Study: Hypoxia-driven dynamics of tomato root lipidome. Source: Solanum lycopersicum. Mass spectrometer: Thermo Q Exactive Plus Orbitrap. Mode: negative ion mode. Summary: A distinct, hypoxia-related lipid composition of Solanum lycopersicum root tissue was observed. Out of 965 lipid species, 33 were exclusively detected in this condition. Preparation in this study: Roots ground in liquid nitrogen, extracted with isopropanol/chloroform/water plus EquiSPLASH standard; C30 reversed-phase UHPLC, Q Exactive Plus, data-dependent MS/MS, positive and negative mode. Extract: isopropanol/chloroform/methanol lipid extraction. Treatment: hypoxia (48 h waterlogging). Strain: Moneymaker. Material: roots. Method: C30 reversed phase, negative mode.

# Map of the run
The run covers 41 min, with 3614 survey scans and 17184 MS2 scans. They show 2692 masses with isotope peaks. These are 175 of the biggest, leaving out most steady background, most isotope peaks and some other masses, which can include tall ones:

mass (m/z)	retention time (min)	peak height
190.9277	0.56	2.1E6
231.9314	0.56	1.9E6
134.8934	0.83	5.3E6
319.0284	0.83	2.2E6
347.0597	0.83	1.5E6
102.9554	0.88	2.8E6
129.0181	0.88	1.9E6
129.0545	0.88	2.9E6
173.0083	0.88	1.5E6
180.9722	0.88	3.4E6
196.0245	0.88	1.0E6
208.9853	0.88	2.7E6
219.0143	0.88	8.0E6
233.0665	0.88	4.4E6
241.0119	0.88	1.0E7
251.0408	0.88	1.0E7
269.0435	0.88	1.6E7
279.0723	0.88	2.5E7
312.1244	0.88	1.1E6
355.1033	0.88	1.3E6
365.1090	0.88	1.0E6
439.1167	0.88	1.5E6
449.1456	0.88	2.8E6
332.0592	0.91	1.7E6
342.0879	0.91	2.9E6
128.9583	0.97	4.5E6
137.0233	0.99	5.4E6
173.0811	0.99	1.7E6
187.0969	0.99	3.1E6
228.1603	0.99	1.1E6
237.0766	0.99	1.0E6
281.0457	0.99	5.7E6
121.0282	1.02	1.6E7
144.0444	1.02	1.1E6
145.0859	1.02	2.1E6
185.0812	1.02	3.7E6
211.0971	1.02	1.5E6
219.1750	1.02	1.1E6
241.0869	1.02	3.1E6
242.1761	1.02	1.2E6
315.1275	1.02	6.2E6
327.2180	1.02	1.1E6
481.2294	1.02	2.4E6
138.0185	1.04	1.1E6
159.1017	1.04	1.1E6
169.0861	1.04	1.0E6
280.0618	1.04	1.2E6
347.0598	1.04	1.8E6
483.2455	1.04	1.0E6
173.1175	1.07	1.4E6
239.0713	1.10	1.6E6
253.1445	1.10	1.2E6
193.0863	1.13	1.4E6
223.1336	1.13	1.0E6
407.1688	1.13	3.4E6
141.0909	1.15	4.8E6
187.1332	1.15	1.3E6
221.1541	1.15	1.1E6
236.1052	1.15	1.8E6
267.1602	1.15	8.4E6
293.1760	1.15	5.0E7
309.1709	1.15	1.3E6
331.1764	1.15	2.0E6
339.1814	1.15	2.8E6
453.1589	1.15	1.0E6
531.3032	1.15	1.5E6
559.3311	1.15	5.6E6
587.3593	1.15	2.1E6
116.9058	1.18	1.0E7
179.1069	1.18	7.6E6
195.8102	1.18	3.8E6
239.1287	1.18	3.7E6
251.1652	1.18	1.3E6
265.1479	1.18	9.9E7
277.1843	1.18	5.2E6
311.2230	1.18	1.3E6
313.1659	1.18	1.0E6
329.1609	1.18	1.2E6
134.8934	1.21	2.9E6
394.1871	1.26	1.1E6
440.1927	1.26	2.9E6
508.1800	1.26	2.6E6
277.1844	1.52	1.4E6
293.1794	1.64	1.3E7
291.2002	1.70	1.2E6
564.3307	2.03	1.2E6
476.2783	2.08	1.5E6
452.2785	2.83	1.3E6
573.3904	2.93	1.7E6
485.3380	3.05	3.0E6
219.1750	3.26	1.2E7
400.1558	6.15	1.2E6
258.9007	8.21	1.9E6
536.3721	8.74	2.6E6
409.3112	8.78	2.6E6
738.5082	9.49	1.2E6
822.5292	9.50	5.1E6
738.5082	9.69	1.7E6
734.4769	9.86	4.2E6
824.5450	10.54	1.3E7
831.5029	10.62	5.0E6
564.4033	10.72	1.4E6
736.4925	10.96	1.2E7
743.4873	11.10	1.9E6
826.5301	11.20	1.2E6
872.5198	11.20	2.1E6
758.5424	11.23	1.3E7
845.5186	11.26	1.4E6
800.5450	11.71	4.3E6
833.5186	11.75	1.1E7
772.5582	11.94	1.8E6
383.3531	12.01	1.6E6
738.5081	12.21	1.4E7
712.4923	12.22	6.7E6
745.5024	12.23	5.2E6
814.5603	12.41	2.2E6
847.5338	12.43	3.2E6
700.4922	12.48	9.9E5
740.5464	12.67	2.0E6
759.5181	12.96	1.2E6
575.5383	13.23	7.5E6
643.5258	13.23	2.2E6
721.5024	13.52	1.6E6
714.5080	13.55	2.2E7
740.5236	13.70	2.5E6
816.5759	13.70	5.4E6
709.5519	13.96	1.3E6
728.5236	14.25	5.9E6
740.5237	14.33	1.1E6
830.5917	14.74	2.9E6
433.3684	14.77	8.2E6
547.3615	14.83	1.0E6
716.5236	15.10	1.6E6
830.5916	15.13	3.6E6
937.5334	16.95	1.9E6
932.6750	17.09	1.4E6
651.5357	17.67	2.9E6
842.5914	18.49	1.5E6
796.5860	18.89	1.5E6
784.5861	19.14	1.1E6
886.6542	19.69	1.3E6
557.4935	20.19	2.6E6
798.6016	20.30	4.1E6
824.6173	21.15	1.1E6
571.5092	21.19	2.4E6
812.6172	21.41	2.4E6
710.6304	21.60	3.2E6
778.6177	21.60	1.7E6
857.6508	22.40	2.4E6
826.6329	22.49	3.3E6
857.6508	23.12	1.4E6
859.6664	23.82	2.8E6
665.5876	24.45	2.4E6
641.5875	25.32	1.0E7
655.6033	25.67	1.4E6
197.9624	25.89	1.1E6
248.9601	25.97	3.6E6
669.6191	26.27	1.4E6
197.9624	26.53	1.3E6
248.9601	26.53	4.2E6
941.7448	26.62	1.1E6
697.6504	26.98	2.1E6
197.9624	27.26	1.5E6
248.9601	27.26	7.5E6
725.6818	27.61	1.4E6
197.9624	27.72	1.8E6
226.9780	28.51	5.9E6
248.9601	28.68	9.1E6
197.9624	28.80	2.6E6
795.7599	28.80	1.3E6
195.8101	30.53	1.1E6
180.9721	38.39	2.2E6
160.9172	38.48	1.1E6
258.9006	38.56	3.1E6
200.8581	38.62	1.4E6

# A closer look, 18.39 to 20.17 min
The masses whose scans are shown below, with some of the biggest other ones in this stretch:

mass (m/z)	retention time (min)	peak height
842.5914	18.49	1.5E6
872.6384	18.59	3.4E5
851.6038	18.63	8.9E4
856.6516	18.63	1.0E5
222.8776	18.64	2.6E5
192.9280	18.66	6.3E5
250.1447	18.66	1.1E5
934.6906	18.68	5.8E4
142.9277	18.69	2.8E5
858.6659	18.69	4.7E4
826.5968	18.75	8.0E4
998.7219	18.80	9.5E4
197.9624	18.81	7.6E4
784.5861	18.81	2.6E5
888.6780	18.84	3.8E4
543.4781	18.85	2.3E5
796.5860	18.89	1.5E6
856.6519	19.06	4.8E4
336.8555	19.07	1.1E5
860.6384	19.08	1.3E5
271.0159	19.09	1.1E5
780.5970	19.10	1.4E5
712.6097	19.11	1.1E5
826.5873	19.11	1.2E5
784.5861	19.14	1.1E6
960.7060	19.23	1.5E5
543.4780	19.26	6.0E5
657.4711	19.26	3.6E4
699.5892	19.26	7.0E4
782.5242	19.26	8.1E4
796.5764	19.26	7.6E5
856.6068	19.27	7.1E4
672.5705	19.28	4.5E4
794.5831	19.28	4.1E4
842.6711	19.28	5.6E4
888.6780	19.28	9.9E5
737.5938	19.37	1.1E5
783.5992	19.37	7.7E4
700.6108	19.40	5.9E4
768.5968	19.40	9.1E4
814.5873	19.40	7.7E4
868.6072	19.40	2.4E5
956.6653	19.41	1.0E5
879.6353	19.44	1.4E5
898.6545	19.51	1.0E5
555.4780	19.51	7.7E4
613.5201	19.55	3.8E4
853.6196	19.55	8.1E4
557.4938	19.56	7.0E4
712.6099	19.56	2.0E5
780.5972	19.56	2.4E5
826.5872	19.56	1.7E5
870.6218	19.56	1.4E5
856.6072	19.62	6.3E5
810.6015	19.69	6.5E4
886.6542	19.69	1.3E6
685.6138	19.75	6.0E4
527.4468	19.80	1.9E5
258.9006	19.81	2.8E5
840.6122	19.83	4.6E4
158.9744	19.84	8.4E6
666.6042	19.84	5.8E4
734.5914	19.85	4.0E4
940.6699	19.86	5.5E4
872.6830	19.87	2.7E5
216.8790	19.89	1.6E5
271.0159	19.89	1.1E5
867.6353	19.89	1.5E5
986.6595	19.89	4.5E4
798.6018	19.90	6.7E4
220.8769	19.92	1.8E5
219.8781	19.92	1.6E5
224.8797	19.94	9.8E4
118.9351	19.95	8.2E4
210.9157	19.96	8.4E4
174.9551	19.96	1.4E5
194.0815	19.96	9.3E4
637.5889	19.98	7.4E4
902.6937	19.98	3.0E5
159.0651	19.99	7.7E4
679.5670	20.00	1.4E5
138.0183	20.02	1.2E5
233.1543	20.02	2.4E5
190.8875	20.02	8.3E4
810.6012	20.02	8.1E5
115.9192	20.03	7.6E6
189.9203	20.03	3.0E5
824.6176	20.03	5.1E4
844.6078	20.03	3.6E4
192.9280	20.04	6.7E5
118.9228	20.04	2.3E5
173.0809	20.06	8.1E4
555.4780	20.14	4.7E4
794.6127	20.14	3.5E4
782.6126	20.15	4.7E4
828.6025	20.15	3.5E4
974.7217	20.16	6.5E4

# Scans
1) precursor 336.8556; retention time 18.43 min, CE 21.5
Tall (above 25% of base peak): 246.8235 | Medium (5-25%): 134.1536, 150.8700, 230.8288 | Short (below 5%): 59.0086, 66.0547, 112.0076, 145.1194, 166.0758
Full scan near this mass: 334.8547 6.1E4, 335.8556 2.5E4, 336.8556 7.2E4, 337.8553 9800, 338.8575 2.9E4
Likely inorganic or metal-containing ion. A better scan would help confirm this.

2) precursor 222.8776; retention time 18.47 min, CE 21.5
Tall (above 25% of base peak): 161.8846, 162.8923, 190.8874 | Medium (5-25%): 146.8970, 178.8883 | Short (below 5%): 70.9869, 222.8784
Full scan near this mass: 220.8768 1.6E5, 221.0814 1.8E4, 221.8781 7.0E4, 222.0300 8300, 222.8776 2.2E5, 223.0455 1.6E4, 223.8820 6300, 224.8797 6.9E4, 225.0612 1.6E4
Likely inorganic or metal-containing ion.

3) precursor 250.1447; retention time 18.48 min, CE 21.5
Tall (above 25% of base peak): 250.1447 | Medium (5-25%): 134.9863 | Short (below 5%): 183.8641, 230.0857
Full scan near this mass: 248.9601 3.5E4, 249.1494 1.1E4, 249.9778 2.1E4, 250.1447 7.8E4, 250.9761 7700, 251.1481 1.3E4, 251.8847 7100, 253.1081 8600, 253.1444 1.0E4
Likely inorganic or metal-containing ion. A better scan would help confirm this.

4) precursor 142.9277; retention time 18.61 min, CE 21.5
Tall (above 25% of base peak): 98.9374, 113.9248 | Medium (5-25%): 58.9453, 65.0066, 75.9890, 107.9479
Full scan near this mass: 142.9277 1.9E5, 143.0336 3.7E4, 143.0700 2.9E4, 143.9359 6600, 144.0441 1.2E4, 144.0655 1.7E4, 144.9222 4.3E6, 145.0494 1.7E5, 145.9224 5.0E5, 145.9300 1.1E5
Likely inorganic or metal-containing ion.

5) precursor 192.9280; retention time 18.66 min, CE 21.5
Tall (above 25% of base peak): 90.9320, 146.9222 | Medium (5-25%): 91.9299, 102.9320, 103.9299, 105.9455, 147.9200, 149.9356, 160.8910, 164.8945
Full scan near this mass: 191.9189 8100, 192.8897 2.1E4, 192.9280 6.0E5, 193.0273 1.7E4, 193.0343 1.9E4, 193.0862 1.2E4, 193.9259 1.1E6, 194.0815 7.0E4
Likely inorganic or metal-containing ion.

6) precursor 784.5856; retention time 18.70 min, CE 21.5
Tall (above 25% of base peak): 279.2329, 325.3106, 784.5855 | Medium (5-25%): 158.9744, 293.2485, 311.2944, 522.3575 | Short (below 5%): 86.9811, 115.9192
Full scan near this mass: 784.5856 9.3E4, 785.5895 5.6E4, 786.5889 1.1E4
C44H83NO8P-; most likely C44H84NO8P as [M-H]-. No structure assigned.
Assigned peaks: m/z 784.5855 C44H83NO8P- precursor; m/z 522.3575 C26H53NO7P-; m/z 325.3106 C21H41O2-; m/z 311.2944 C20H39O2-; m/z 293.2485 C19H33O2-; m/z 279.2329 C18H31O2-

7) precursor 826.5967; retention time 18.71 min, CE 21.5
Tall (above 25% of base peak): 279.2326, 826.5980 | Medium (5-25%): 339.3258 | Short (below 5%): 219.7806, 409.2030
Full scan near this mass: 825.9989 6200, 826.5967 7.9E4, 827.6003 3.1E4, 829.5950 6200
C46H85NO9P-; most likely C46H86NO9P as [M-H]-. No structure assigned.
Possible structures for C46H86NO9P [M-H]- (probability): CCCCCC=CCC=CCCCCCCCC(=O)OCC(COP(=O)(O)OCCNC(=O)CCCCCCC)OC(=O)CCCCCCCCCCCCCC, p=6%; CCCCCC=CCC=CCCCCCCCC(=O)OCC(COP(=O)(O)OCCNC(=O)CCCCC)OC(=O)CCCCCCCCCCCCCCCC, p=4%; CCCCCC=CCC=CCCCCCCCC(=O)OCC(COP(=O)(O)OCCNC(=O)CCCCCCCCC)OC(=O)CCCCCCCCCCCC, p=3%; something else, p=87%
Assigned peaks: m/z 826.5980 C46H85NO9P- precursor; m/z 339.3258 C22H43O2-; m/z 279.2326 C18H31O2-

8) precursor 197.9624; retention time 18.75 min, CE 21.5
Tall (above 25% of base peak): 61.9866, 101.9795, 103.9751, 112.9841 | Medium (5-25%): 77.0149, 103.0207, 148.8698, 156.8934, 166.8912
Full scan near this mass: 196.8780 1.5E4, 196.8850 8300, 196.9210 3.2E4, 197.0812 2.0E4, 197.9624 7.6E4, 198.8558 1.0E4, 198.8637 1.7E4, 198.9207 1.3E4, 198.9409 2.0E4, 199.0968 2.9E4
Likely inorganic or metal-containing ion.

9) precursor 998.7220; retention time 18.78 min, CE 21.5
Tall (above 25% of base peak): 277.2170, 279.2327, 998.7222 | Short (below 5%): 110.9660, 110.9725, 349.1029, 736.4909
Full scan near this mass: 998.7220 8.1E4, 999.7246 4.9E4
C59H101NO9P-; most likely C59H102NO9P as [M-H]-. No structure assigned. Likely class: Glycerophospholipids.
Assigned peaks: m/z 998.7222 C59H101NO9P- precursor; m/z 736.4909 C41H71NO8P-; m/z 279.2327 C18H31O2-; m/z 277.2170 C18H29O2-

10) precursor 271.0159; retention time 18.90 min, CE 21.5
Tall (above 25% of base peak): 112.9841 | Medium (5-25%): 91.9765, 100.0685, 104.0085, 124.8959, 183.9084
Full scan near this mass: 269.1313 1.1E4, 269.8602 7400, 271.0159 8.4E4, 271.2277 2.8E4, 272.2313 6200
Likely inorganic or metal-containing ion.

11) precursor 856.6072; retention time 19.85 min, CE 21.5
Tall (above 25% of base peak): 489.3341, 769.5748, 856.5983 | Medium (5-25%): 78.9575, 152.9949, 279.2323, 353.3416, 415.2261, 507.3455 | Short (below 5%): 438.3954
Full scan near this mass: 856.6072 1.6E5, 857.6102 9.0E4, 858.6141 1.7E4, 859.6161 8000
C47H87NO10P-; most likely C47H88NO10P as [M-H]-. No structure assigned.
Assigned peaks: m/z 856.5983 C47H87NO10P- precursor; m/z 769.5748 C44H82O8P- (C3H5NO2 lost); m/z 507.3455 C26H52O7P-; m/z 489.3341 C26H50O6P-; m/z 415.2261 C21H36O6P-; m/z 353.3416 C23H45O2-; m/z 279.2323 C18H31O2-; m/z 152.9949 C3H6O5P-

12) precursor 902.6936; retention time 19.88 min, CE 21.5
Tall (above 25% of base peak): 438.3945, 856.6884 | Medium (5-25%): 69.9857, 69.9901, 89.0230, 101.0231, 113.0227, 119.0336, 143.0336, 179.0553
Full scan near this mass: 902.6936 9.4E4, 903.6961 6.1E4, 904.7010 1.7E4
Ion formula C50H96NO12-; adduct and structure open.
Assigned peaks: m/z 856.6884 C49H94NO10- (CH2O2 lost); m/z 438.3945 C27H52NO3-; m/z 179.0553 C6H11O6-

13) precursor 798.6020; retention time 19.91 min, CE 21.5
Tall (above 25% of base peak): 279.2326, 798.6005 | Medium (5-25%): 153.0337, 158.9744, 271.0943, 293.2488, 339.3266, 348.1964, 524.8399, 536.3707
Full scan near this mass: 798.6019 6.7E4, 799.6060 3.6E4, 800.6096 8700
C45H85NO8P-; most likely C45H86NO8P as [M-H]-. No structure assigned. Likely class: Glycerophospholipids.
Assigned peaks: m/z 798.6005 C45H85NO8P- precursor; m/z 536.3707 C27H55NO7P-; m/z 348.1964 C23H26NO2-; m/z 339.3266 C22H43O2-; m/z 293.2488 C19H33O2-; m/z 279.2326 C18H31O2-; m/z 271.0943 C9H20O7P-

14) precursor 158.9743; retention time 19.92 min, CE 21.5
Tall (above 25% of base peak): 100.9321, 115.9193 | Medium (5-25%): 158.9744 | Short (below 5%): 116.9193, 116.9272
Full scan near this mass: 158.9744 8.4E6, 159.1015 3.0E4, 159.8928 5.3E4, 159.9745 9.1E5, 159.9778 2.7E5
Likely inorganic or metal-containing ion.

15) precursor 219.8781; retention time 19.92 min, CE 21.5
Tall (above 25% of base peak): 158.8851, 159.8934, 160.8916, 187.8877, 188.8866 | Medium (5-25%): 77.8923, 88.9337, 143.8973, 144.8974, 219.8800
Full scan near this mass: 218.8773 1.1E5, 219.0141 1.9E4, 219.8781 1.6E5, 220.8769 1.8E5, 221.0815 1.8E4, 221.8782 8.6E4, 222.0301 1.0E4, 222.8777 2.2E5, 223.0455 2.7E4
Likely inorganic or metal-containing ion.

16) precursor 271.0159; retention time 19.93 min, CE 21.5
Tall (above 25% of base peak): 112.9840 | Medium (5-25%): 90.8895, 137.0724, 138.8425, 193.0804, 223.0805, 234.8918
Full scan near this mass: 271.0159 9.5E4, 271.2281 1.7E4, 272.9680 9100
Likely inorganic or metal-containing ion.

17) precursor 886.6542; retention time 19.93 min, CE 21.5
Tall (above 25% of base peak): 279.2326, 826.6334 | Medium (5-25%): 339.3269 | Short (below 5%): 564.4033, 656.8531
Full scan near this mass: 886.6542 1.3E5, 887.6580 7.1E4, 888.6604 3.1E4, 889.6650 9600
[M+HCOO]- of PC 18:2_22:0, C48H92NO8P (rule-based lipid annotation).
Assigned peaks: m/z 826.6334 C47H89NO8P- (C2H4O2 lost); m/z 564.4033 C29H59NO7P-; m/z 339.3269 C22H43O2-; m/z 279.2326 C18H31O2-

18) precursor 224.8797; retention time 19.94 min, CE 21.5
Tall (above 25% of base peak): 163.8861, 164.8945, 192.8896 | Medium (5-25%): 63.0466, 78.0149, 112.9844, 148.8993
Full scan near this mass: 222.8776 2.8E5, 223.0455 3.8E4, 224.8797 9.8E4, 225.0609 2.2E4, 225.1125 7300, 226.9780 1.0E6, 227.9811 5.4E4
Likely inorganic or metal-containing ion.

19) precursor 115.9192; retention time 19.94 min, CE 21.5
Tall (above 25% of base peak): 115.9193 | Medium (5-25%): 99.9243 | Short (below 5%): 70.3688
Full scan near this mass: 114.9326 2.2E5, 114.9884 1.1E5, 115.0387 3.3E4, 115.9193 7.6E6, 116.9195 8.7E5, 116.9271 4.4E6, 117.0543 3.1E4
Likely inorganic or metal-containing ion. A better scan would help confirm this.

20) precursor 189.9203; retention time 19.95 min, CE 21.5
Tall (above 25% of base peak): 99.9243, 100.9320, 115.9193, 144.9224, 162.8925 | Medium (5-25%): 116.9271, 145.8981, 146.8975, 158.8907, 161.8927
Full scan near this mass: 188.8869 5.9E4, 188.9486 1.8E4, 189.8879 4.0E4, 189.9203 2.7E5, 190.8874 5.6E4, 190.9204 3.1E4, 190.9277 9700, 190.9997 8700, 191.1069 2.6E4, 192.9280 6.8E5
Likely inorganic or metal-containing ion.

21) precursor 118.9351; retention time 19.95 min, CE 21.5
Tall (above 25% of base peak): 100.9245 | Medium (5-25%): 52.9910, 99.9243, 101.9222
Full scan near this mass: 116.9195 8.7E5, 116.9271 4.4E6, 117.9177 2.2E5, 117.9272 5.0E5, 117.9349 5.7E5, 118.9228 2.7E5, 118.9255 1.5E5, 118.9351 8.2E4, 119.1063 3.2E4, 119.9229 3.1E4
Likely inorganic or metal-containing ion. A better scan would help confirm this. The spectrum may be mixed.

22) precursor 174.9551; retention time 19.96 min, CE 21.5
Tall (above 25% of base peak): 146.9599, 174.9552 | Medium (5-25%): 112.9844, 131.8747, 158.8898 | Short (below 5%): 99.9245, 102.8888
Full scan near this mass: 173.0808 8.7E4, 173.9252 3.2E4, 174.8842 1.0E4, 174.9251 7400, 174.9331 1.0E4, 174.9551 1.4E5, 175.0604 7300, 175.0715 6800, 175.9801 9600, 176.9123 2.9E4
Likely inorganic or metal-containing ion.

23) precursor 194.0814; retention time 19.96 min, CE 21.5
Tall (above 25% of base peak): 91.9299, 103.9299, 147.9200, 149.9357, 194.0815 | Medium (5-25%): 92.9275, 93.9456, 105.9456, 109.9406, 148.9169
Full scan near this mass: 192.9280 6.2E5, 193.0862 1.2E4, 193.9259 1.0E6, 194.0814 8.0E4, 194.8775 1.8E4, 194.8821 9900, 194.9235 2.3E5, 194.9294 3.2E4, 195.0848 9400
Likely inorganic or metal-containing ion. The spectrum may be mixed.

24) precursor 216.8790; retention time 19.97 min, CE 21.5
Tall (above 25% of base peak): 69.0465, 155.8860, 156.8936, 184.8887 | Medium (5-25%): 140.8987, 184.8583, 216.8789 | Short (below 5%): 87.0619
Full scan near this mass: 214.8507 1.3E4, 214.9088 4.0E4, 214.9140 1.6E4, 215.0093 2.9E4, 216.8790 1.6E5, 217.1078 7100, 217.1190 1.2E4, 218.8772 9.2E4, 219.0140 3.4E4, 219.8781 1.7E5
Likely inorganic or metal-containing ion.

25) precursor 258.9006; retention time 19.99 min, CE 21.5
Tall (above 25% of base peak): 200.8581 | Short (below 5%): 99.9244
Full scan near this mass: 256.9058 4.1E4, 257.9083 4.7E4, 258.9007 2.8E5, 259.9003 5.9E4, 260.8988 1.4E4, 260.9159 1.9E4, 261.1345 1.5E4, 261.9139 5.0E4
Likely inorganic or metal-containing ion.

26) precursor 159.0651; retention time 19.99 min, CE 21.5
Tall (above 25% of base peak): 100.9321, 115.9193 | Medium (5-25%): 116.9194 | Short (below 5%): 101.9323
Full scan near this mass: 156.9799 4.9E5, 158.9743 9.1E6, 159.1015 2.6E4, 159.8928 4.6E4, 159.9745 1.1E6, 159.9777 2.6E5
Likely inorganic or metal-containing ion. The spectrum may be mixed.

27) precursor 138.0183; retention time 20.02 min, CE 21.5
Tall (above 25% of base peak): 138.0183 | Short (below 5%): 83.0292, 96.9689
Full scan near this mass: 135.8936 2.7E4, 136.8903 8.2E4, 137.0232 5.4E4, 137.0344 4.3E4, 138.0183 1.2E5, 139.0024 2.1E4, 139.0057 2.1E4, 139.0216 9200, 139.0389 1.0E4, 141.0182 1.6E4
Likely inorganic or metal-containing ion. A better scan would help confirm this.

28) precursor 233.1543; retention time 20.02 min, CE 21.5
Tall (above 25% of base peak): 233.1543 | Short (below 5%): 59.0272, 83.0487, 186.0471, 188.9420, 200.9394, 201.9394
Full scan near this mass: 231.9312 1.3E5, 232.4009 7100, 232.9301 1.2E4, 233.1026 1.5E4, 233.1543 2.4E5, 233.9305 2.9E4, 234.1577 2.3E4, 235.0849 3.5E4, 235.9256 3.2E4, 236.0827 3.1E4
Likely inorganic or metal-containing ion. A better scan would help confirm this.

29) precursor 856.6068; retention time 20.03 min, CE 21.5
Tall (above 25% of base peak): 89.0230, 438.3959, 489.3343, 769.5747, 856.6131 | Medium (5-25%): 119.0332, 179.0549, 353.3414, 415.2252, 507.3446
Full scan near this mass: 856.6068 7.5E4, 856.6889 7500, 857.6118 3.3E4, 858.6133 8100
Lipid: PS 41:2 (C47H88NO10P, [M-H]-).
Assigned peaks: m/z 856.6131 C47H87NO10P- precursor; m/z 769.5747 C44H82O8P- (C3H5NO2 lost); m/z 507.3446 C26H52O7P-; m/z 489.3343 C26H50O6P-; m/z 438.3959 C27H52NO3-; m/z 415.2252 C21H36O6P-; m/z 353.3414 C23H45O2-

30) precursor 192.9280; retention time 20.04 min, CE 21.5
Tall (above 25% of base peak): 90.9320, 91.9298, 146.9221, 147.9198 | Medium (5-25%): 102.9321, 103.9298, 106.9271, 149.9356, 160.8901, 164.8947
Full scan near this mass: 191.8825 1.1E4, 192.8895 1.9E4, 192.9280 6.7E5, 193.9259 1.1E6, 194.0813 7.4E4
Likely inorganic or metal-containing ion.

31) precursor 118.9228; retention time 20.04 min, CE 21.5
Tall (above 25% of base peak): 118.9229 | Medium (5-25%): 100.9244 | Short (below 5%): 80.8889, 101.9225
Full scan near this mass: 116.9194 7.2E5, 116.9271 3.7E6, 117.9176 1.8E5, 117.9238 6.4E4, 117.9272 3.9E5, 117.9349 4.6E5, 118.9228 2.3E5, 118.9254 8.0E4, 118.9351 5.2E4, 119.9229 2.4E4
Likely inorganic or metal-containing ion. A better scan would help confirm this.

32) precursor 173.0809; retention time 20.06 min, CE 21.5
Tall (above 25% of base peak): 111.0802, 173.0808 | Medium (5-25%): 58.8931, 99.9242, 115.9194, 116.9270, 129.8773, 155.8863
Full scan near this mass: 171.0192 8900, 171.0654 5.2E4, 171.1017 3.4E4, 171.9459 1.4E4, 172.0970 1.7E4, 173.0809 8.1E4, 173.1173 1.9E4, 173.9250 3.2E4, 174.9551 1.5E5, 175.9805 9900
Likely inorganic or metal-containing ion. A better scan would help confirm this.

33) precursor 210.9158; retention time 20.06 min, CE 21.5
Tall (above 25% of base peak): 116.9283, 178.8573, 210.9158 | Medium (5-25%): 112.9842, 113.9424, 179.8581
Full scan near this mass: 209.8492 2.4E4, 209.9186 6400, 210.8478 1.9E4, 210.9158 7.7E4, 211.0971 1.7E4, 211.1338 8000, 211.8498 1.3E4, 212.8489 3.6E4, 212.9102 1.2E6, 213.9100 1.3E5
Likely inorganic or metal-containing ion.

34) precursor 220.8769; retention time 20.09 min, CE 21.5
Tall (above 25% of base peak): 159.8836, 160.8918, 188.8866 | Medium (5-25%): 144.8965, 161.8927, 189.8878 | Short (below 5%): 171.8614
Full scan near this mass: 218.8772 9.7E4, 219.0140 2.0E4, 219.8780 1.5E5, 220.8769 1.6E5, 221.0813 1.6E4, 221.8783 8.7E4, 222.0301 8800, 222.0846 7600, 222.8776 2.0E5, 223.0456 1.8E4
Likely inorganic or metal-containing ion.

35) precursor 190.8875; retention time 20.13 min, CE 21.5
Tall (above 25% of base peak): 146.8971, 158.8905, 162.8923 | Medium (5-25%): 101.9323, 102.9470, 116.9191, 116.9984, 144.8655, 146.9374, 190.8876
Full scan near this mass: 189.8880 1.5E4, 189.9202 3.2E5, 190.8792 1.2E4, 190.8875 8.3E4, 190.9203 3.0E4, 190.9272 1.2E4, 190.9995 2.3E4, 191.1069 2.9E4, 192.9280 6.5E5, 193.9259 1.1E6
Likely inorganic or metal-containing ion. The spectrum may be mixed.

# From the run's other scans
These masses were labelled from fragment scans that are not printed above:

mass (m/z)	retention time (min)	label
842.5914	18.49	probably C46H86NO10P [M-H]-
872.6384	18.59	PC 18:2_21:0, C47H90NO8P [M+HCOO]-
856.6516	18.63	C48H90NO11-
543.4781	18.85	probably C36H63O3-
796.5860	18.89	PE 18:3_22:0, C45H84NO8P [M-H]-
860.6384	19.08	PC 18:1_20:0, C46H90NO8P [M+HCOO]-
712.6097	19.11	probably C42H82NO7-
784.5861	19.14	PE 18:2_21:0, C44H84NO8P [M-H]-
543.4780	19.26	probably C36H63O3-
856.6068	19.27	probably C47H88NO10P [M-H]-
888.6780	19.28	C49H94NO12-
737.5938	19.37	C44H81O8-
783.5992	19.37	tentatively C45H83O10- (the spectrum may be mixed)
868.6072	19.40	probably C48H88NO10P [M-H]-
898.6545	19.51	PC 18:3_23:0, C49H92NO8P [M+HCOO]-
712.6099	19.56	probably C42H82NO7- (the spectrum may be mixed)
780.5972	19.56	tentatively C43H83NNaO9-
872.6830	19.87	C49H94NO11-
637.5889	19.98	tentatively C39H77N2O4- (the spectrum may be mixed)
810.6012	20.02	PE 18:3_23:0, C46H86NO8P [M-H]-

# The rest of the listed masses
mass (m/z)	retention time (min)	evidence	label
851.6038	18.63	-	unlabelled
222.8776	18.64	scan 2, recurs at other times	probably an inorganic or metal-containing ion (perhaps background, or a peak's tail)
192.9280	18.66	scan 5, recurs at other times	probably an inorganic or metal-containing ion (perhaps background, or a peak's tail)
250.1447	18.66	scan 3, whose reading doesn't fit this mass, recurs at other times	unlabelled (perhaps background, or a peak's tail)
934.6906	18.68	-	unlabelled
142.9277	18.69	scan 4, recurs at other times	probably an inorganic or metal-containing ion (perhaps background, or a peak's tail)
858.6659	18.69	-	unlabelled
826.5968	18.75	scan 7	probably C46H86NO9P [M-H]-
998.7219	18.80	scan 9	probably C59H102NO9P [M-H]-
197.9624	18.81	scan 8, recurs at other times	probably an inorganic or metal-containing ion (perhaps background, or a peak's tail)
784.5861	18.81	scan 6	probably C44H84NO8P [M-H]-
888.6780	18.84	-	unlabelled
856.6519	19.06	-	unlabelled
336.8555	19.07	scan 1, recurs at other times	probably an inorganic or metal-containing ion (perhaps background, or a peak's tail)
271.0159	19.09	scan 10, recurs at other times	probably an inorganic or metal-containing ion (perhaps background, or a peak's tail)
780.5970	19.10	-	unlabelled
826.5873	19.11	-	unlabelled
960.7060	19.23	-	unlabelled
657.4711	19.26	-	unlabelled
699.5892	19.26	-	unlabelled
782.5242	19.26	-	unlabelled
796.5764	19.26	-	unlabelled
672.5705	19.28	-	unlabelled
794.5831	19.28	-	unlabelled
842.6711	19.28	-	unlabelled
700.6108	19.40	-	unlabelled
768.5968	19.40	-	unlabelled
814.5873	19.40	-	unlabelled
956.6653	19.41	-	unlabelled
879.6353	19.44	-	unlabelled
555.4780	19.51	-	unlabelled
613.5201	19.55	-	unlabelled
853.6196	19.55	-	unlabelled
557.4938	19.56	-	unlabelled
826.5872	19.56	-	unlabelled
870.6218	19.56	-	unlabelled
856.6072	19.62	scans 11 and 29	PS 41:2, C47H88NO10P [M-H]-
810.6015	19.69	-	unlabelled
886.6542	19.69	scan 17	PC 18:2_22:0, C48H92NO8P [M+HCOO]-
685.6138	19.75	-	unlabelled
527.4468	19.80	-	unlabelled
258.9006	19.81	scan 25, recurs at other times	probably an inorganic or metal-containing ion (perhaps background, or a peak's tail)
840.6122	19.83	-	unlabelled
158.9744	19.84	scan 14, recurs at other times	probably an inorganic or metal-containing ion (perhaps background, or a peak's tail)
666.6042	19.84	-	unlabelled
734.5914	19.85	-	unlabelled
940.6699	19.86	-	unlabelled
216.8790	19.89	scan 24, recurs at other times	probably an inorganic or metal-containing ion (perhaps background, or a peak's tail)
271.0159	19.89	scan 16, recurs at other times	probably an inorganic or metal-containing ion (perhaps background, or a peak's tail)
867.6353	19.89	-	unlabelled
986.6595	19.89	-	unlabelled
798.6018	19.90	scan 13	probably C45H86NO8P [M-H]-
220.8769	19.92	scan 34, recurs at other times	probably an inorganic or metal-containing ion (perhaps background, or a peak's tail)
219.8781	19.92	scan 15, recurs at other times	probably an inorganic or metal-containing ion (perhaps background, or a peak's tail)
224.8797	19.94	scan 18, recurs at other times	probably an inorganic or metal-containing ion (perhaps background, or a peak's tail)
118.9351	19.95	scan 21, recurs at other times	probably an inorganic or metal-containing ion (perhaps background, or a peak's tail)
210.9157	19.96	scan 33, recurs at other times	probably an inorganic or metal-containing ion (perhaps background, or a peak's tail)
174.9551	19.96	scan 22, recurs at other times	probably an inorganic or metal-containing ion (perhaps background, or a peak's tail)
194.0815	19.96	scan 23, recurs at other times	probably an inorganic or metal-containing ion (perhaps background, or a peak's tail)
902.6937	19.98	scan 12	C50H96NO12-
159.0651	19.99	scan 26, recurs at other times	probably an inorganic or metal-containing ion (perhaps background, or a peak's tail)
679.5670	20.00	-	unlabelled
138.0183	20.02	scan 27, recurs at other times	probably an inorganic or metal-containing ion (perhaps background, or a peak's tail)
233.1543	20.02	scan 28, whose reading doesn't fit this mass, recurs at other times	unlabelled (perhaps background, or a peak's tail)
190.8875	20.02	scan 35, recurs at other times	probably an inorganic or metal-containing ion (perhaps background, or a peak's tail)
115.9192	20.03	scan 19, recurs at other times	probably an inorganic or metal-containing ion (perhaps background, or a peak's tail)
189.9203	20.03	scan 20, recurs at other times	probably an inorganic or metal-containing ion (perhaps background, or a peak's tail)
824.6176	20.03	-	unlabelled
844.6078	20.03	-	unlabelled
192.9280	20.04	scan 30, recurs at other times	probably an inorganic or metal-containing ion (perhaps background, or a peak's tail)
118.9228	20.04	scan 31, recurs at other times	probably an inorganic or metal-containing ion (perhaps background, or a peak's tail)
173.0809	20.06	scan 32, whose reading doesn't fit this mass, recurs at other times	unlabelled (perhaps background, or a peak's tail)
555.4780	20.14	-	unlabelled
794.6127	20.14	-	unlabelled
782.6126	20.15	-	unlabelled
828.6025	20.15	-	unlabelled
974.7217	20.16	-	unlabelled